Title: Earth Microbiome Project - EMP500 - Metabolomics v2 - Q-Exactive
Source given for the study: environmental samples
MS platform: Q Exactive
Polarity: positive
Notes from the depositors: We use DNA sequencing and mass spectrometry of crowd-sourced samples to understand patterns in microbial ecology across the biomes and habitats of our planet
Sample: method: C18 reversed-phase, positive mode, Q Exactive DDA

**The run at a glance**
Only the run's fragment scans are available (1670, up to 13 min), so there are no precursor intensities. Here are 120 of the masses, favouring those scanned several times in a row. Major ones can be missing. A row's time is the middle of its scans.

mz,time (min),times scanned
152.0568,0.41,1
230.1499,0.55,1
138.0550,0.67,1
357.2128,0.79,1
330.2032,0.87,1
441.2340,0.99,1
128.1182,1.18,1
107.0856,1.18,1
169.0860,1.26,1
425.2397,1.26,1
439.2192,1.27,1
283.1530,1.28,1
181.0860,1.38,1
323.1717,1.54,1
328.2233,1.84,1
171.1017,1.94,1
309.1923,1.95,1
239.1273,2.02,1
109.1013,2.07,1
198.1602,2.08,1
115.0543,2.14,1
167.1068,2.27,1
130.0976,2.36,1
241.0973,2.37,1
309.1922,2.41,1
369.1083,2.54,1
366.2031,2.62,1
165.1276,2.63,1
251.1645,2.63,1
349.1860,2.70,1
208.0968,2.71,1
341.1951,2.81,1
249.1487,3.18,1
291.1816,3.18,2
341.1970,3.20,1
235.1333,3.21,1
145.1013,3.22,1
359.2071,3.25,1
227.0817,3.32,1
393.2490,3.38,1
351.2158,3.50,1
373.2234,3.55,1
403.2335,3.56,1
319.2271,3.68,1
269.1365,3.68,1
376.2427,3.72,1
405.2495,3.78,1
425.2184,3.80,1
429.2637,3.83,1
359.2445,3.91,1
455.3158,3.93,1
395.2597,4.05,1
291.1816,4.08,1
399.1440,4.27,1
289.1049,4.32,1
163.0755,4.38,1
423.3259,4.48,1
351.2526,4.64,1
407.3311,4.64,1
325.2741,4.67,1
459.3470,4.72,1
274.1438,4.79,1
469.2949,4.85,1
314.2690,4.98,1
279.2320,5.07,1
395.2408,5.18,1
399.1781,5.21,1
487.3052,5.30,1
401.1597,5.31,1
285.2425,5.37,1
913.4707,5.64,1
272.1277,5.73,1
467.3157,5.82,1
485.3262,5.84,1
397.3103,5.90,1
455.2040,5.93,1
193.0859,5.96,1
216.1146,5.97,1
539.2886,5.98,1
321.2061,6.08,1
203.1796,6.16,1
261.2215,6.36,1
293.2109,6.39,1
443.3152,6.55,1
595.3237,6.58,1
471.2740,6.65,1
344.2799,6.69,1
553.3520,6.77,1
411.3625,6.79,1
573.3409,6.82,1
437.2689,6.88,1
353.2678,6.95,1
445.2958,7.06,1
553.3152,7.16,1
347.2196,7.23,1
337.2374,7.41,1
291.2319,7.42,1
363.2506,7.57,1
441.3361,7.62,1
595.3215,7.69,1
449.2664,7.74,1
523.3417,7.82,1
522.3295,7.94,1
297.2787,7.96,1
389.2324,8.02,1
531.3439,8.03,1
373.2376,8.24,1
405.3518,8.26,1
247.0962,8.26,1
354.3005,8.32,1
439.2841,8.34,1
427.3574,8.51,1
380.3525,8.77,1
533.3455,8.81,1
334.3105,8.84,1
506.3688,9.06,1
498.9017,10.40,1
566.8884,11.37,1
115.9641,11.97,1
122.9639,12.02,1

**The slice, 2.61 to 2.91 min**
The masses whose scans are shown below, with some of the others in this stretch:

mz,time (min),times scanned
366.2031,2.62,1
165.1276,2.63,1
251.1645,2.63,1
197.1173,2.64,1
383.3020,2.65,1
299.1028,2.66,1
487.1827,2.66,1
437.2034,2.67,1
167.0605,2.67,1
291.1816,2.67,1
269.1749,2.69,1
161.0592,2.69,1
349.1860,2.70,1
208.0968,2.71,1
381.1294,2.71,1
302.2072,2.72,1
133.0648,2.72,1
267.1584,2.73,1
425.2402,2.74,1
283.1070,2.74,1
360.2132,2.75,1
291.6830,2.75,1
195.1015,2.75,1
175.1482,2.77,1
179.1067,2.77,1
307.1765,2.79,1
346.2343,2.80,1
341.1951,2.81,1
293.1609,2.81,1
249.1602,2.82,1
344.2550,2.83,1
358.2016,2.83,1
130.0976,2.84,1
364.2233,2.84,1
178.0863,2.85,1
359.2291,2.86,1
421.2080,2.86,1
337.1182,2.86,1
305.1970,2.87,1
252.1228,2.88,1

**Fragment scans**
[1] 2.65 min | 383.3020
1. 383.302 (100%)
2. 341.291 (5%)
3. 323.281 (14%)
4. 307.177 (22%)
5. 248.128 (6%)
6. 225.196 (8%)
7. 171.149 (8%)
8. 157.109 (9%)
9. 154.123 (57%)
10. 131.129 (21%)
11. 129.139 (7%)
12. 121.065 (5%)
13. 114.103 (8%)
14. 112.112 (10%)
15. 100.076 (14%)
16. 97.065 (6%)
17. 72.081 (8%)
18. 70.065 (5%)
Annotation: Likely formula C20H38N4O3 ([M+H]+, ion C20H39N4O3+).
Assigned peaks:
  m/z 70.065 C4H8N+
  m/z 72.081 C4H10N+
  m/z 97.065 C6H9O+
  m/z 100.076 C5H10NO+
  m/z 112.112 C7H14N+
  m/z 114.103 C5H12N3+
  m/z 121.065 C8H9O+
  m/z 129.139 C7H17N2+
  m/z 131.129 C5H15N4+
  m/z 154.123 C9H16NO+
  m/z 157.109 C6H13N4O+
  m/z 171.149 C9H19N2O+
  m/z 225.196 C13H25N2O+
  m/z 323.281 C18H35N4O+ (loss of C2H4O2)
  m/z 341.291 C18H37N4O2+ (loss of C2H2O)
  m/z 383.302 C20H39N4O3+ (precursor)

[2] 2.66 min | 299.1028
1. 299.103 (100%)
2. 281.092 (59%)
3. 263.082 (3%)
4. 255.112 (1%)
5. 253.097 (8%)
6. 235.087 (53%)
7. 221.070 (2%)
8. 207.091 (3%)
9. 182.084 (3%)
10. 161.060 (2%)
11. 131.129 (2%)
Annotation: Likely formula C16H14N2O4 ([M+H]+, ion C16H15N2O4+).
Assigned peaks:
  m/z 207.091 C14H11N2+ (loss of C2H4O4)
  m/z 235.087 C15H11N2O+ (loss of CH2O2 + H2O)
  m/z 253.097 C15H13N2O2+ (loss of CH2O2)
  m/z 263.082 C16H11N2O2+ (loss of 2 H2O)
  m/z 281.092 C16H13N2O3+ (loss of H2O)
  m/z 299.103 C16H15N2O4+ (precursor)

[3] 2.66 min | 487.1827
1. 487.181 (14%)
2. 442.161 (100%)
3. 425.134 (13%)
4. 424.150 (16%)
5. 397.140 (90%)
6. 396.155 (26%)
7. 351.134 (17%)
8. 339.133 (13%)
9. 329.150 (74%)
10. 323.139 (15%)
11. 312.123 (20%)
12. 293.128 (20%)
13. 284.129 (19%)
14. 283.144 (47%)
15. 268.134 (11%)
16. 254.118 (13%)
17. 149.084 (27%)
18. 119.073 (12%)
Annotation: Tentative composition C23H27N4O8+.
Assigned peaks:
  m/z 119.073 C8H9N+•
  m/z 149.084 C9H11NO+•
  m/z 254.118 C16H16NO2+
  m/z 283.144 C17H19N2O2+
  m/z 284.129 C17H18NO3+
  m/z 293.128 C18H17N2O2+
  m/z 312.123 C18H18NO4+
  m/z 323.139 C19H19N2O3+
  m/z 329.150 C18H21N2O4+
  m/z 339.133 C19H19N2O4+
  m/z 351.134 C20H19N2O4+
  m/z 396.155 C21H22N3O5+ (loss of C2H5NO3)
  m/z 397.140 C21H21N2O6+ (loss of C2H6N2O2)
  m/z 424.150 C22H22N3O6+ (loss of CH5NO2)
  m/z 425.134 C22H21N2O7+ (loss of CH6N2O)
  m/z 442.161 C22H24N3O7+ (loss of CH3NO)
  m/z 487.181 C23H27N4O8+ (precursor)
Possible structures for C23H26N4O8 [M+H]+ (probability):
  COc1ccc2cc1Oc1cccc(c1)CC(C(=O)O)NC(=O)C(C(O)C(N)=O)NC(=O)C(N)C2 0.31
  COc1ccc2cc1Oc1ccc(cc1)CC(C(=O)O)NC(=O)C(C(O)C(N)=O)NC(=O)C(N)C2 0.18
  something else 0.51

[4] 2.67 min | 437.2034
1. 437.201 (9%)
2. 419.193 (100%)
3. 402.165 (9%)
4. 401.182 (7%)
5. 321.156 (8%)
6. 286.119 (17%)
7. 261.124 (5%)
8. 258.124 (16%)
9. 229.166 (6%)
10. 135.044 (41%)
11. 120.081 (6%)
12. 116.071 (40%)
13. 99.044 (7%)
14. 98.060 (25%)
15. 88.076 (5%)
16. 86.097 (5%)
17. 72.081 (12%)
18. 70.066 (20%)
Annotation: Likely formula C20H28N4O7 ([M+H]+, ion C20H29N4O7+).
Assigned peaks:
  m/z 70.066 C4H8N+
  m/z 72.081 C4H10N+
  m/z 86.097 C5H12N+
  m/z 88.076 C4H10NO+
  m/z 98.060 C5H8NO+
  m/z 99.044 C5H7O2+
  m/z 116.071 C5H10NO2+
  m/z 120.081 C8H10N+
  m/z 135.044 C8H7O2+
  m/z 229.166 C10H21N4O2+
  m/z 258.124 C14H16N3O2+
  m/z 261.124 C14H17N2O3+
  m/z 286.119 C15H16N3O3+
  m/z 321.156 C15H21N4O4+
  m/z 401.182 C20H25N4O5+ (loss of 2 H2O)
  m/z 402.165 C20H24N3O6+ (loss of H2O + NH3)
  m/z 419.193 C20H27N4O6+ (loss of H2O)
  m/z 437.201 C20H29N4O7+ (precursor)

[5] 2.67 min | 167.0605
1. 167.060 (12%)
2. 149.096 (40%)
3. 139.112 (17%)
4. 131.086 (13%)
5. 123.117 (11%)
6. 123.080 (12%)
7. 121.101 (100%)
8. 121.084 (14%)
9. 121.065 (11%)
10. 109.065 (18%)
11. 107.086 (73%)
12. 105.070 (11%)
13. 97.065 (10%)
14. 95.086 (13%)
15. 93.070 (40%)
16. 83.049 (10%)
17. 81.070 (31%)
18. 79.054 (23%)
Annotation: By mass alone: 131.086 C10H11+, 107.086 C8H11+, 105.070 C8H9+, 93.070 C7H9+, 81.070 C6H9+, 79.054 C6H7+. Formula: undetermined. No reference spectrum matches.

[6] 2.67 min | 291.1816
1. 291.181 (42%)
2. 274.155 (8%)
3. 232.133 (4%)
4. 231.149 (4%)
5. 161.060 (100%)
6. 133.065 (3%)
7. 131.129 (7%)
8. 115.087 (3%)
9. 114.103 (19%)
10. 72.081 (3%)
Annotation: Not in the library, but it fragments like Coumaroyl agmatine (NC(N)=NCCCCNC(=O)C=Cc1ccc(O)cc1) offset by +14.0157 = +CH2. Formula C15H22N4O2, [M+H]+. Most simply one more CH2 (methylated form or homolog), position undetermined. The link is tentative.
Assigned peaks:
  m/z 72.081 C4H10N+
  m/z 114.103 C5H12N3+
  m/z 115.087 C5H11N2O+
  m/z 131.129 C5H15N4+
  m/z 133.065 C9H9O+
  m/z 161.060 C10H9O2+
  m/z 231.149 C14H19N2O+ (loss of CH4N2O)
  m/z 232.133 C14H18NO2+ (loss of CH5N3)
  m/z 274.155 C15H20N3O2+ (loss of NH3)
  m/z 291.181 C15H23N4O2+ (precursor)

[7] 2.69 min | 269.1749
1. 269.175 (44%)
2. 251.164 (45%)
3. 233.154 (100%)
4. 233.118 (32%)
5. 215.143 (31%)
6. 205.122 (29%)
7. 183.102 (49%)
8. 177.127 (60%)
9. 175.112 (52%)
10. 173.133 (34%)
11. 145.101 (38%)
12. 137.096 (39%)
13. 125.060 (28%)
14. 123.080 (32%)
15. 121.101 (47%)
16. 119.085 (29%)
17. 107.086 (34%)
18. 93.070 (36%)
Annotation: Composition C15H25O4+; not identified further. Class: Prenol lipids.
Assigned peaks:
  m/z 93.070 C7H9+
  m/z 107.086 C8H11+
  m/z 119.085 C9H11+
  m/z 123.080 C8H11O+
  m/z 125.060 C7H9O2+
  m/z 137.096 C9H13O+
  m/z 145.101 C11H13+
  m/z 173.133 C13H17+
  m/z 175.112 C12H15O+
  m/z 177.127 C12H17O+ (loss of C3H8O3)
  m/z 183.102 C10H15O3+ (loss of C5H10O)
  m/z 205.122 C13H17O2+
  m/z 215.143 C15H19O+ (loss of 3 H2O)
  m/z 233.154 C15H21O2+ (loss of 2 H2O)
  m/z 251.164 C15H23O3+ (loss of H2O)
  m/z 269.175 C15H25O4+ (precursor)

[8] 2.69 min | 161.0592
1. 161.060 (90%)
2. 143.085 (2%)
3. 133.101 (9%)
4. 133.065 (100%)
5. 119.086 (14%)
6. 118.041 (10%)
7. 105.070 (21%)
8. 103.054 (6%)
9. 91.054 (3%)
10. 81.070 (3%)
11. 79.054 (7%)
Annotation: Composition C10H9O2+; not identified further.
Assigned peaks:
  m/z 79.054 C6H7+ (loss of C4H2O2)
  m/z 103.054 C8H7+ (loss of C2H2O2)
  m/z 105.070 C8H9+ (loss of C2O2)
  m/z 118.041 C8H6O+•
  m/z 133.065 C9H9O+ (loss of CO)
  m/z 161.060 C10H9O2+ (precursor)

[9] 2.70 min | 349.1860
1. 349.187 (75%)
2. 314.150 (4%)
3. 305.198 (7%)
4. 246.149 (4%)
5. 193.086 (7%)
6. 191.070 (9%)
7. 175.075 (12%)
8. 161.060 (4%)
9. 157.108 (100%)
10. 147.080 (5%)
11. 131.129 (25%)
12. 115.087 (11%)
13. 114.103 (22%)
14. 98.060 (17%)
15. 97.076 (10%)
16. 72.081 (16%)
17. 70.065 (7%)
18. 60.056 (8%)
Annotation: Tentative composition C17H25N4O4+. A better scan would help confirm this.
Assigned peaks:
  m/z 70.065 C4H8N+
  m/z 72.081 C4H10N+
  m/z 97.076 C5H9N2+
  m/z 98.060 C5H8NO+
  m/z 114.103 C5H12N3+
  m/z 115.087 C5H11N2O+
  m/z 131.129 C5H15N4+
  m/z 147.080 C10H11O+
  m/z 157.108 C6H13N4O+
  m/z 175.075 C11H11O2+
  m/z 191.070 C11H11O3+
  m/z 193.086 C11H13O3+
  m/z 246.149 C15H20NO2+
  m/z 305.198 C16H25N4O2+ (loss of CO2)
  m/z 349.187 C17H25N4O4+ (precursor)

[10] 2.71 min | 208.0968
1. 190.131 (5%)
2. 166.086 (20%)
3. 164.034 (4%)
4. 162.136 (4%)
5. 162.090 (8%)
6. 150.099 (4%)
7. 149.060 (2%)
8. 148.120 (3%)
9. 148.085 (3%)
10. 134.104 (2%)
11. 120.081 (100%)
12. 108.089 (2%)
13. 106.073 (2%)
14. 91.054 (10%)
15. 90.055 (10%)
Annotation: Likely formula C11H13NO3 ([M+H]+, ion C11H14NO3+). Class: Carboxylic acids and derivatives.
Assigned peaks:
  m/z 90.055 C3H8NO2+
  m/z 91.054 C7H7+
  m/z 120.081 C8H10N+ (loss of C3H4O3)
  m/z 164.034 C8H6NO3+ (loss of C3H8)
  m/z 166.086 C9H12NO2+ (loss of C2H2O)
Possible structures for C11H13NO3 [M+H]+ (probability):
  N-acetylphenylalanine, CC(=O)NC(Cc1ccccc1)C(=O)O 0.25
  something else 0.75

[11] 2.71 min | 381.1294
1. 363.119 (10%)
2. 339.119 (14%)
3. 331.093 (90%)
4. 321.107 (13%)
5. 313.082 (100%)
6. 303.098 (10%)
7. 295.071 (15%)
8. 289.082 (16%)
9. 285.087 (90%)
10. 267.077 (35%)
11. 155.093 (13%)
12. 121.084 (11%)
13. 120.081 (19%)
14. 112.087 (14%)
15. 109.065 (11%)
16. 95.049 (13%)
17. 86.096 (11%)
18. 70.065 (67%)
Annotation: Tentative composition C17H21N2O8+.
Assigned peaks:
  m/z 70.065 C4H8N+
  m/z 86.096 C5H12N+
  m/z 95.049 C6H7O+
  m/z 109.065 C7H9O+
  m/z 120.081 C8H10N+
  m/z 267.077 C15H11N2O3+
  m/z 285.087 C15H13N2O4+
  m/z 289.082 C14H13N2O5+ (loss of C3H8O3)
  m/z 295.071 C16H11N2O4+
  m/z 303.098 C15H15N2O5+ (loss of C2H6O3)
  m/z 313.082 C16H13N2O5+
  m/z 331.093 C16H15N2O6+
  m/z 339.119 C15H19N2O7+ (loss of C2H2O)
  m/z 363.119 C17H19N2O7+ (loss of H2O)

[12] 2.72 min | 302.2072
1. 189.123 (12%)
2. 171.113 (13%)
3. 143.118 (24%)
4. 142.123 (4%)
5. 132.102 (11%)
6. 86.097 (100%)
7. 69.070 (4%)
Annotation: Likely formula C14H27N3O4 ([M+H]+, ion C14H28N3O4+).
Assigned peaks:
  m/z 86.097 C5H12N+
  m/z 132.102 C6H14NO2+
  m/z 142.123 C8H16NO+
  m/z 143.118 C7H15N2O+
  m/z 171.113 C8H15N2O2+
  m/z 189.123 C8H17N2O3+
Possible structures for C14H27N3O4 [M+H]+ (probability):
  Gly-Ile-Ile, CCC(C)C(NC(=O)C(NC(=O)CN)C(C)CC)C(=O)O 0.17
  Gly-Leu-Ile, CCC(C)C(NC(=O)C(CC(C)C)NC(=O)CN)C(=O)O 0.05
  Gly-Ile-Leu, CCC(C)C(NC(=O)CN)C(=O)NC(CC(C)C)C(=O)O 0.04
  something else 0.74

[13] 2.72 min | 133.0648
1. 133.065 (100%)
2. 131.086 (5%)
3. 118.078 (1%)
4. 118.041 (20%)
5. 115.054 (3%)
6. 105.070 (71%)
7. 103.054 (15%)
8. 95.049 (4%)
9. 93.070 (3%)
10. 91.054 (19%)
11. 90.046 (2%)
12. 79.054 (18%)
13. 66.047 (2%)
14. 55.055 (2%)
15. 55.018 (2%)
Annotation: Composition C9H9O+; not identified further. Possibly formed in the source.
Assigned peaks:
  m/z 79.054 C6H7+ (loss of C3H2O)
  m/z 91.054 C7H7+ (loss of C2H2O)
  m/z 95.049 C6H7O+ (loss of C3H2)
  m/z 103.054 C8H7+ (loss of CH2O)
  m/z 105.070 C8H9+ (loss of CO)
  m/z 115.054 C9H7+ (loss of H2O)
  m/z 118.041 C8H6O+•
  m/z 133.065 C9H9O+ (precursor)

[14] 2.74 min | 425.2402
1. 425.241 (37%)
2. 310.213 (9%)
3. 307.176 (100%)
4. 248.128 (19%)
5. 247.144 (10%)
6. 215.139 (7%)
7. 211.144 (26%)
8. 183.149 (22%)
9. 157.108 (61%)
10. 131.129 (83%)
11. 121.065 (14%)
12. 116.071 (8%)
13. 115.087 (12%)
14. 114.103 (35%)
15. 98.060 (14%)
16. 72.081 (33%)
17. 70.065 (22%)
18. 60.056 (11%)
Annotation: By mass alone: 157.108 C6H13N4O+, 131.129 C5H15N4+, 121.065 C8H9O+, 116.071 C5H10NO2+, 115.087 C5H11N2O+, 114.103 C5H12N3+, 98.060 C5H8NO+, 72.081 C4H10N+, 70.065 C4H8N+. Commonly read as 70.065 (proline immonium), though other structures fit. Candidate ion formulas, none certain: C20H33N4O6+, score 0.11. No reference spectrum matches.

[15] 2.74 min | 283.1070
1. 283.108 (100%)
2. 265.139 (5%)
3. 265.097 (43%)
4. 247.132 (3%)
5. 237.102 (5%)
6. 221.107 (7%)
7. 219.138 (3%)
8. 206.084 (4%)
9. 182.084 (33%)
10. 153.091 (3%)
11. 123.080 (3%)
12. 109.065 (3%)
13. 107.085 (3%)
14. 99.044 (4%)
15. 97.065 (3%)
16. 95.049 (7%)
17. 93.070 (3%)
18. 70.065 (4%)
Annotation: Mass differences fit H2O to 265.097, CH2O2 to 237.102. Candidate ion formulas, none certain: C16H15N2O3+, score 0.83. Top candidate: [M+H]+ of C16H14N2O3. Under C16H15N2O3+: fragment formulas: 265.097 C16H13N2O2+, 237.102 C15H13N2O+, 221.107 C15H13N2+, 123.080 C8H11O+, 109.065 C7H9O+, 107.085 C8H11+, 99.044 C5H7O2+, 97.065 C6H9O+, 95.049 C6H7O+, 93.070 C7H9+, 70.065 C4H8N+. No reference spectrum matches.

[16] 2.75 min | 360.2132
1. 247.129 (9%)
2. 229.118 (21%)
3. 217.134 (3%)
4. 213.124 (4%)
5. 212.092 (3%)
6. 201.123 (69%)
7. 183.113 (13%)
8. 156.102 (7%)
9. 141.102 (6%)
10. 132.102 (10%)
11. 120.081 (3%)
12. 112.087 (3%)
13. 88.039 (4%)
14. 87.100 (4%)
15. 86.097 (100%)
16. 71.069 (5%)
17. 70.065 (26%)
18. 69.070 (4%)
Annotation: Likely formula C16H29N3O6 ([M+H]+, ion C16H30N3O6+).
Assigned peaks:
  m/z 69.070 C5H9+
  m/z 70.065 C4H8N+
  m/z 86.097 C5H12N+
  m/z 132.102 C6H14NO2+
  m/z 141.102 C7H13N2O+
  m/z 156.102 C8H14NO2+
  m/z 183.113 C9H15N2O2+
  m/z 201.123 C9H17N2O3+
  m/z 229.118 C10H17N2O4+
  m/z 247.129 C10H19N2O5+
Possible structures for C16H29N3O6 [M+H]+ (probability):
  Ile-Asp-Ile, CCC(C)C(N)C(=O)NC(CC(=O)O)C(=O)NC(C(=O)O)C(C)CC 0.13
  Leu-Asp-Ile, CCC(C)C(NC(=O)C(CC(=O)O)NC(=O)C(N)CC(C)C)C(=O)O 0.08
  Ile-Asp-Leu, CCC(C)C(N)C(=O)NC(CC(=O)O)C(=O)NC(CC(C)C)C(=O)O 0.06
  Leu-Asp-Leu, CC(C)CC(N)C(=O)NC(CC(=O)O)C(=O)NC(CC(C)C)C(=O)O 0.06
  something else 0.67

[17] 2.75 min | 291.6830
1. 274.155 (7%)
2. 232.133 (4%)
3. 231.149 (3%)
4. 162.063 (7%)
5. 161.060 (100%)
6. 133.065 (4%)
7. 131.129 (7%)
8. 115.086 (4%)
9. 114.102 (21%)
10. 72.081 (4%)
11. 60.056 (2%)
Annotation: Formula: undetermined. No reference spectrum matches.

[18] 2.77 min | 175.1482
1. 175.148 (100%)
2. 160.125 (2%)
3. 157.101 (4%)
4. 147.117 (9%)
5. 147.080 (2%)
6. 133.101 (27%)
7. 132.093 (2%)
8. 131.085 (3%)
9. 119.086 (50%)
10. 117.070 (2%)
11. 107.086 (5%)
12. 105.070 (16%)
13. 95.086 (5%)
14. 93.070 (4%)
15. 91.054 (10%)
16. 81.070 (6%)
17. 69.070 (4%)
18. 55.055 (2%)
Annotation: Composition C13H19+; not identified further.
Assigned peaks:
  m/z 69.070 C5H9+
  m/z 81.070 C6H9+ (loss of C7H10)
  m/z 91.054 C7H7+ (loss of C6H12)
  m/z 93.070 C7H9+ (loss of C6H10)
  m/z 95.086 C7H11+ (loss of C6H8)
  m/z 105.070 C8H9+ (loss of C5H10)
  m/z 107.086 C8H11+ (loss of C5H8)
  m/z 117.070 C9H9+ (loss of C4H10)
  m/z 119.086 C9H11+ (loss of C4H8)
  m/z 131.085 C10H11+ (loss of C3H8)
  m/z 175.148 C13H19+ (precursor)

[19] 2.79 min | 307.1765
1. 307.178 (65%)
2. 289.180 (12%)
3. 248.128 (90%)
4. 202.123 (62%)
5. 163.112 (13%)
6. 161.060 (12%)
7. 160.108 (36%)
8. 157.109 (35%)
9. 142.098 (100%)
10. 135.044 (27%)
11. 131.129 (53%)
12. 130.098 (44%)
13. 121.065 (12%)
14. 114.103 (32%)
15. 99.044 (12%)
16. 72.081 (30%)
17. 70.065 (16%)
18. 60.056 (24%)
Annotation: Candidate ion formulas, none certain: C15H23N4O3+, score 0.62. Under C15H23N4O3+: fragments: 248.128 C14H18NO3+, 202.123 C13H16NO+, 163.112 C11H15O+, 161.060 C10H9O2+, 160.108 C6H14N3O2+, 157.109 C6H13N4O+, 142.098 C6H12N3O+, 135.044 C8H7O2+, 131.129 C5H15N4+, 130.098 C5H12N3O+, 121.065 C8H9O+, 114.103 C5H12N3+, 99.044 C5H7O2+, 72.081 C4H10N+, 70.065 C4H8N+. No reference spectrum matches.

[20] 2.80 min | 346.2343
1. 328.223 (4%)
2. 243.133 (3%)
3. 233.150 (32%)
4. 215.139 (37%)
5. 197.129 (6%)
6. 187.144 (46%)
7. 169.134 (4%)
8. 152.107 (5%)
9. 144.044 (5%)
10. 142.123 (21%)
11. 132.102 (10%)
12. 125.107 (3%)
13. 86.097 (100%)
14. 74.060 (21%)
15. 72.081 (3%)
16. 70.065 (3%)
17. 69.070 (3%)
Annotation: Likely formula C16H31N3O5 ([M+H]+, ion C16H32N3O5+). Class: Polypeptides.
Assigned peaks:
  m/z 74.060 C3H8NO+
  m/z 86.097 C5H12N+
  m/z 132.102 C6H14NO2+
  m/z 142.123 C8H16NO+
  m/z 144.044 C9H6NO+
  m/z 152.107 C9H14NO+
  m/z 169.134 C9H17N2O+
  m/z 187.144 C9H19N2O2+
  m/z 197.129 C10H17N2O2+
  m/z 215.139 C10H19N2O3+
  m/z 233.150 C10H21N2O4+
Possible structures for C16H31N3O5 [M+H]+ (probability):
  Thr-Ile-Ile, CCC(C)C(NC(=O)C(NC(=O)C(N)C(C)O)C(C)CC)C(=O)O 0.13
  Thr-Ile-Leu, CCC(C)C(NC(=O)C(N)C(C)O)C(=O)NC(CC(C)C)C(=O)O 0.07
  Thr-Leu-Ile, CCC(C)C(NC(=O)C(CC(C)C)NC(=O)C(N)C(C)O)C(=O)O 0.05
  something else 0.75

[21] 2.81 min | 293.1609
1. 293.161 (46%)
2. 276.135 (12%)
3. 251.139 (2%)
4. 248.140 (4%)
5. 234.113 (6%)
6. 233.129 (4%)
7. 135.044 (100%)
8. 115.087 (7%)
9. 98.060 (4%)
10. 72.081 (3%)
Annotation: Likely formula C14H20N4O3 ([M+H]+, ion C14H21N4O3+). Class: Benzene and substituted derivatives.
Assigned peaks:
  m/z 98.060 C5H8NO+
  m/z 115.087 C5H11N2O+
  m/z 135.044 C8H7O2+
  m/z 234.113 C13H16NO3+ (loss of CH5N3)
  m/z 276.135 C14H18N3O3+ (loss of NH3)
  m/z 293.161 C14H21N4O3+ (precursor)
Possible structures for C14H20N4O3 [M+H]+ (probability):
  COc1ccc(C(=O)C(=O)NCCCCNC(=N)N)cc1 (in silico) 0.24
  something else 0.76

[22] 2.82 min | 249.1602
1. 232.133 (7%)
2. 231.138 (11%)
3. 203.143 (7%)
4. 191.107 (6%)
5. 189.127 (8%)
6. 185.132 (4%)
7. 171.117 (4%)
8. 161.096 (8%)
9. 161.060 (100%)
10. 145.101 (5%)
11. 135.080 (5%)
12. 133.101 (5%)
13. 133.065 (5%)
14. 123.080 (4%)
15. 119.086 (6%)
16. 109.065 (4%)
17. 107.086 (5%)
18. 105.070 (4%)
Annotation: Likely formula C14H20N2O2 ([M+H]+, ion C14H21N2O2+). A better scan would help confirm this.
Assigned peaks:
  m/z 105.070 C8H9+
  m/z 107.086 C8H11+
  m/z 109.065 C7H9O+
  m/z 119.086 C9H11+
  m/z 123.080 C8H11O+
  m/z 133.065 C9H9O+
  m/z 135.080 C9H11O+
  m/z 145.101 C11H13+
  m/z 161.060 C10H9O2+ (loss of C4H12N2)
  m/z 161.096 C11H13O+ (loss of C3H8N2O)
  m/z 171.117 C13H15+ (loss of CH6N2O2)
  m/z 189.127 C13H17O+ (loss of CH4N2O)
  m/z 191.107 C12H15O2+ (loss of C2H6N2)
  m/z 232.133 C14H18NO2+ (loss of NH3)

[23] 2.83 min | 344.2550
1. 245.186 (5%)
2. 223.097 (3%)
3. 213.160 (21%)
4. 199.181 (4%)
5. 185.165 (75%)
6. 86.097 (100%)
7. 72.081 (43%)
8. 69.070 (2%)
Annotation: Likely formula C17H33N3O4 ([M+H]+, ion C17H34N3O4+). Class: Polypeptides.
Assigned peaks:
  m/z 72.081 C4H10N+
  m/z 86.097 C5H12N+
  m/z 185.165 C10H21N2O+
  m/z 213.160 C11H21N2O2+
  m/z 245.186 C12H25N2O3+ (loss of C5H9NO)
Possible structures for C17H33N3O4 [M+H]+ (probability):
  Val-Ile-Ile, CCC(C)C(NC(=O)C(NC(=O)C(N)C(C)C)C(C)CC)C(=O)O 0.06
  Val-Ile-Leu, CCC(C)C(NC(=O)C(N)C(C)C)C(=O)NC(CC(C)C)C(=O)O 0.04
  Val-Leu-Ile, CCC(C)C(NC(=O)C(CC(C)C)NC(=O)C(N)C(C)C)C(=O)O 0.03
  something else 0.87

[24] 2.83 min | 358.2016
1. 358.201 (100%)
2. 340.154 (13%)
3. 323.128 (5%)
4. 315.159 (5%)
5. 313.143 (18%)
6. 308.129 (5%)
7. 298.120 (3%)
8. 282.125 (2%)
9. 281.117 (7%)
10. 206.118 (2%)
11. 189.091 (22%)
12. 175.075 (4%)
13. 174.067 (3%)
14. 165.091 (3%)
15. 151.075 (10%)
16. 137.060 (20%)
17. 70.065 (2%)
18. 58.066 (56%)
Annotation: Likely formula C21H28NO4 ([M]+, ion C21H28NO4+). Class: Isoquinolines and derivatives.
Assigned peaks:
  m/z 58.066 C3H8N+
  m/z 137.060 C8H9O2+
  m/z 151.075 C9H11O2+
  m/z 165.091 C10H13O2+
  m/z 175.075 C11H11O2+
  m/z 189.091 C12H13O2+
  m/z 281.117 C18H17O3+
  m/z 313.143 C19H21O4+ (loss of C2H7N)
  m/z 315.159 C19H23O4+ (loss of C2H5N)
  m/z 358.201 C21H28NO4+ (precursor)
Possible structures for C21H28NO4 [M]+ (probability):
  COc1ccc(CC2c3cc(OC)c(OC)cc3CC[N+]2(C)C)cc1O 0.28
  COc1cc(CC2c3cc(OC)c(OC)cc3CC[N+]2(C)C)ccc1O (in silico) 0.07
  something else 0.65

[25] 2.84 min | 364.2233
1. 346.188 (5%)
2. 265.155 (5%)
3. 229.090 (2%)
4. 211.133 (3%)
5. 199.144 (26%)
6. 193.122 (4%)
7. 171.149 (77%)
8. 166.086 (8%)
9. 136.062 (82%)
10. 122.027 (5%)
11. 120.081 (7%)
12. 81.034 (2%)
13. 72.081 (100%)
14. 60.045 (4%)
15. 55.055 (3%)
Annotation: [M+H]+ of C19H29N3O4; probably Val-Val-Phe, CC(C)C(N)C(=O)NC(C(=O)NC(Cc1ccccc1)C(=O)O)C(C)C or a near isomer. Class: Polypeptides.
Assigned peaks:
  m/z 72.081 C4H10N+
  m/z 120.081 C8H10N+
  m/z 166.086 C9H12NO2+
  m/z 171.149 C9H19N2O+
  m/z 199.144 C10H19N2O2+
  m/z 265.155 C14H21N2O3+ (loss of C5H9NO)

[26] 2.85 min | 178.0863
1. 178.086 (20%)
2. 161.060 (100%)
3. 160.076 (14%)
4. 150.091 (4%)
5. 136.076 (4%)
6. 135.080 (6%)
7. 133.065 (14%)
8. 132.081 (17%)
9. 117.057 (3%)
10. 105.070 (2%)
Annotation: Composition C10H12NO2+; not identified further.
Assigned peaks:
  m/z 132.081 C9H10N+ (loss of CH2O2)
  m/z 133.065 C9H9O+ (loss of CH3NO)
  m/z 135.080 C9H11O+ (loss of HNCO)
  m/z 150.091 C9H12NO+ (loss of CO)
  m/z 160.076 C10H10NO+ (loss of H2O)
  m/z 161.060 C10H9O2+ (loss of NH3)
  m/z 178.086 C10H12NO2+ (precursor)

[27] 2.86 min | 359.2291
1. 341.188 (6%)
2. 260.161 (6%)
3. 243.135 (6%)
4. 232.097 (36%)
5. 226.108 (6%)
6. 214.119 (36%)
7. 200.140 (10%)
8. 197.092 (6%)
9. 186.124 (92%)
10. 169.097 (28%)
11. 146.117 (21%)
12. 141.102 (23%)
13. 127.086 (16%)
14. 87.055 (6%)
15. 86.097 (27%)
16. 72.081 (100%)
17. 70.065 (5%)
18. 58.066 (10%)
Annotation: Likely formula C16H30N4O5 ([M+H]+, ion C16H31N4O5+).
Assigned peaks:
  m/z 58.066 C3H8N+
  m/z 70.065 C4H8N+
  m/z 72.081 C4H10N+
  m/z 86.097 C5H12N+
  m/z 87.055 C3H7N2O+
  m/z 127.086 C6H11N2O+
  m/z 141.102 C7H13N2O+
  m/z 146.117 C7H16NO2+
  m/z 169.097 C8H13N2O2+
  m/z 186.124 C8H16N3O2+
  m/z 197.092 C9H13N2O3+
  m/z 200.140 C9H18N3O2+
  m/z 214.119 C9H16N3O3+
  m/z 226.108 C11H16NO4+
  m/z 243.135 C11H19N2O4+
  m/z 260.161 C11H22N3O4+ (loss of C5H9NO)
Possible structures for C16H30N4O5 [M+H]+ (probability):
  COC(=O)C(CC(C)C)NC(=O)C(CC(N)=O)NC(=O)C(N)C(C)C (in silico) 0.06
  CCC(C)C(NC(=O)C(CC(N)=O)NC(=O)C(N)C(C)C)C(=O)OC (in silico) 0.05
  something else 0.89

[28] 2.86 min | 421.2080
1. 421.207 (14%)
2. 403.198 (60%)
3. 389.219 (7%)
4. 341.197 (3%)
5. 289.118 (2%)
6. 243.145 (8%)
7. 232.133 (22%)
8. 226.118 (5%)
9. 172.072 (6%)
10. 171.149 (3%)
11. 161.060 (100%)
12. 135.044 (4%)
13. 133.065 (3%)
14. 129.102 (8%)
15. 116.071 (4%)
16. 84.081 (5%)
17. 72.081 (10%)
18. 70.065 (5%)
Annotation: Tentative composition C20H29N4O6+.
Assigned peaks:
  m/z 70.065 C4H8N+
  m/z 72.081 C4H10N+
  m/z 84.081 C5H10N+
  m/z 116.071 C5H10NO2+
  m/z 129.102 C6H13N2O+
  m/z 135.044 C8H7O2+
  m/z 161.060 C10H9O2+
  m/z 172.072 C6H10N3O3+
  m/z 226.118 C10H16N3O3+
  m/z 232.133 C14H18NO2+
  m/z 243.145 C10H19N4O3+
  m/z 403.198 C20H27N4O5+ (loss of H2O)
  m/z 421.207 C20H29N4O6+ (precursor)

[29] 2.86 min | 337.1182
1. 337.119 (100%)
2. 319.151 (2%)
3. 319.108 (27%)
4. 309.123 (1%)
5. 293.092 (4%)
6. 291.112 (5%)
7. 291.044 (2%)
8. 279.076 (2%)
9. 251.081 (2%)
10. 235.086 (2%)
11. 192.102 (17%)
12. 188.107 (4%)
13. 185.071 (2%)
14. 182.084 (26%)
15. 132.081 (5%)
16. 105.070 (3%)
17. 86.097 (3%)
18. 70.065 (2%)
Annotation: Likely formula C19H16N2O4 ([M+H]+, ion C19H17N2O4+).
Assigned peaks:
  m/z 70.065 C4H8N+
  m/z 105.070 C8H9+
  m/z 132.081 C9H10N+
  m/z 182.084 C12H10N2+•
  m/z 185.071 C11H9N2O+
  m/z 235.086 C15H11N2O+
  m/z 251.081 C15H11N2O2+ (loss of C4H6O2)
  m/z 279.076 C16H11N2O3+ (loss of C3H6O)
  m/z 291.112 C18H15N2O2+ (loss of CH2O2)
  m/z 293.092 C17H13N2O3+ (loss of C2H4O)
  m/z 309.123 C18H17N2O3+ (loss of CO)
  m/z 319.108 C19H15N2O3+ (loss of H2O)
  m/z 337.119 C19H17N2O4+ (precursor)
Possible structures for C19H16N2O4 [M+H]+ (probability):
  CC1OC=c2cc3n(c(=O)c2=C1O)CC(O)c1c-3[nH]c2ccccc12 (in silico) 0.12
  CCC1(O)C(=O)OCc2c1cc1n(c2=O)Cc2c-1[nH]c1ccccc21 0.04
  something else 0.84

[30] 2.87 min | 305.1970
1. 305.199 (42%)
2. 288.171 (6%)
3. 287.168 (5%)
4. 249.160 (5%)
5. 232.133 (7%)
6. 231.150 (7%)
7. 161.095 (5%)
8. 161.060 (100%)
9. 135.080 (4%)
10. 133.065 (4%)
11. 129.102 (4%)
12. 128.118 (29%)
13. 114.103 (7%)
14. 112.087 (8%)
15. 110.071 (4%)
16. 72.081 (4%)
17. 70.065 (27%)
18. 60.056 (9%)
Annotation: Tentative composition C16H25N4O2+.
Assigned peaks:
  m/z 70.065 C4H8N+
  m/z 110.071 C5H8N3+
  m/z 112.087 C5H10N3+
  m/z 114.103 C5H12N3+
  m/z 128.118 C6H14N3+
  m/z 133.065 C9H9O+
  m/z 135.080 C9H11O+
  m/z 161.060 C10H9O2+
  m/z 161.095 C11H13O+
  m/z 232.133 C14H18NO2+ (loss of C2H7N3)
  m/z 249.160 C14H21N2O2+ (loss of C2H4N2)
  m/z 288.171 C16H22N3O2+ (loss of NH3)
  m/z 305.199 C16H25N4O2+ (precursor)

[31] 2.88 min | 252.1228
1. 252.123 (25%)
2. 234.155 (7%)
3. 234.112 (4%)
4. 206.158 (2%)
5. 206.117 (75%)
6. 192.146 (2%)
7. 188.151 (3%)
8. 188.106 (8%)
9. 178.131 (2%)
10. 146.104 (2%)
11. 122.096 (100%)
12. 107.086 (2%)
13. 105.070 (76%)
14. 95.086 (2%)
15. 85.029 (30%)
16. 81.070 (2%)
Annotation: Likely formula C13H17NO4 ([M+H]+, ion C13H18NO4+).
Assigned peaks:
  m/z 85.029 C4H5O2+
  m/z 105.070 C8H9+
  m/z 122.096 C8H12N+
  m/z 206.117 C12H16NO2+ (loss of CH2O2)
  m/z 252.123 C13H18NO4+ (precursor)
Possible structures for C13H17NO4 [M+H]+ (probability):
  O=C(CCC(O)C(=O)O)NCCc1ccccc1 (in silico) 0.15
  something else 0.85

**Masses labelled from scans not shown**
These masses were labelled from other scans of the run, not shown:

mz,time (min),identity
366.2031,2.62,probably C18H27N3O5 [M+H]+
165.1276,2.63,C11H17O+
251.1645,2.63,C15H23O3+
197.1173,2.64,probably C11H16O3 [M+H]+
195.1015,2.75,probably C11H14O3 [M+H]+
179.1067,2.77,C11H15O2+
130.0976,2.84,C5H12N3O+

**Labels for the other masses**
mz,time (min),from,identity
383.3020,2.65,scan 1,probably C20H38N4O3 [M+H]+
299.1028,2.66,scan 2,probably C16H14N2O4 [M+H]+
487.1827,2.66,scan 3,tentatively C23H27N4O8+
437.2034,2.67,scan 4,probably C20H28N4O7 [M+H]+
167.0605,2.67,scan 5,no label
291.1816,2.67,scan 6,probably C15H22N4O2 [M+H]+
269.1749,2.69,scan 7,C15H25O4+
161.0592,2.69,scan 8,C10H9O2+
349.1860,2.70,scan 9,tentatively C17H25N4O4+
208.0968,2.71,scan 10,probably C11H13NO3 [M+H]+
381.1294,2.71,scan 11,tentatively C17H21N2O8+
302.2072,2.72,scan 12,probably C14H27N3O4 [M+H]+
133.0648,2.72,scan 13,C9H9O+
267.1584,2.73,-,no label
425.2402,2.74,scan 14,no label
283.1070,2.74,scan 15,no label
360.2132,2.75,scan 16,probably C16H29N3O6 [M+H]+
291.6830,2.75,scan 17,no label
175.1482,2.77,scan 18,C13H19+
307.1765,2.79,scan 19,no label
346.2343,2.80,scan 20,probably C16H31N3O5 [M+H]+
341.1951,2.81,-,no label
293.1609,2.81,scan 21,probably C14H20N4O3 [M+H]+
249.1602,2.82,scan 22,probably C14H20N2O2 [M+H]+
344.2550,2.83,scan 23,probably C17H33N3O4 [M+H]+
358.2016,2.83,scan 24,probably C21H28NO4 [M]+
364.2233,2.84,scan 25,"likely Val-Val-Phe or an isomer, C19H29N3O4 [M+H]+"
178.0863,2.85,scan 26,C10H12NO2+
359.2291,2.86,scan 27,probably C16H30N4O5 [M+H]+
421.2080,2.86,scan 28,tentatively C20H29N4O6+
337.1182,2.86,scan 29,probably C19H16N2O4 [M+H]+
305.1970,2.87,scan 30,tentatively C16H25N4O2+
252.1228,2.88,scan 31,probably C13H17NO4 [M+H]+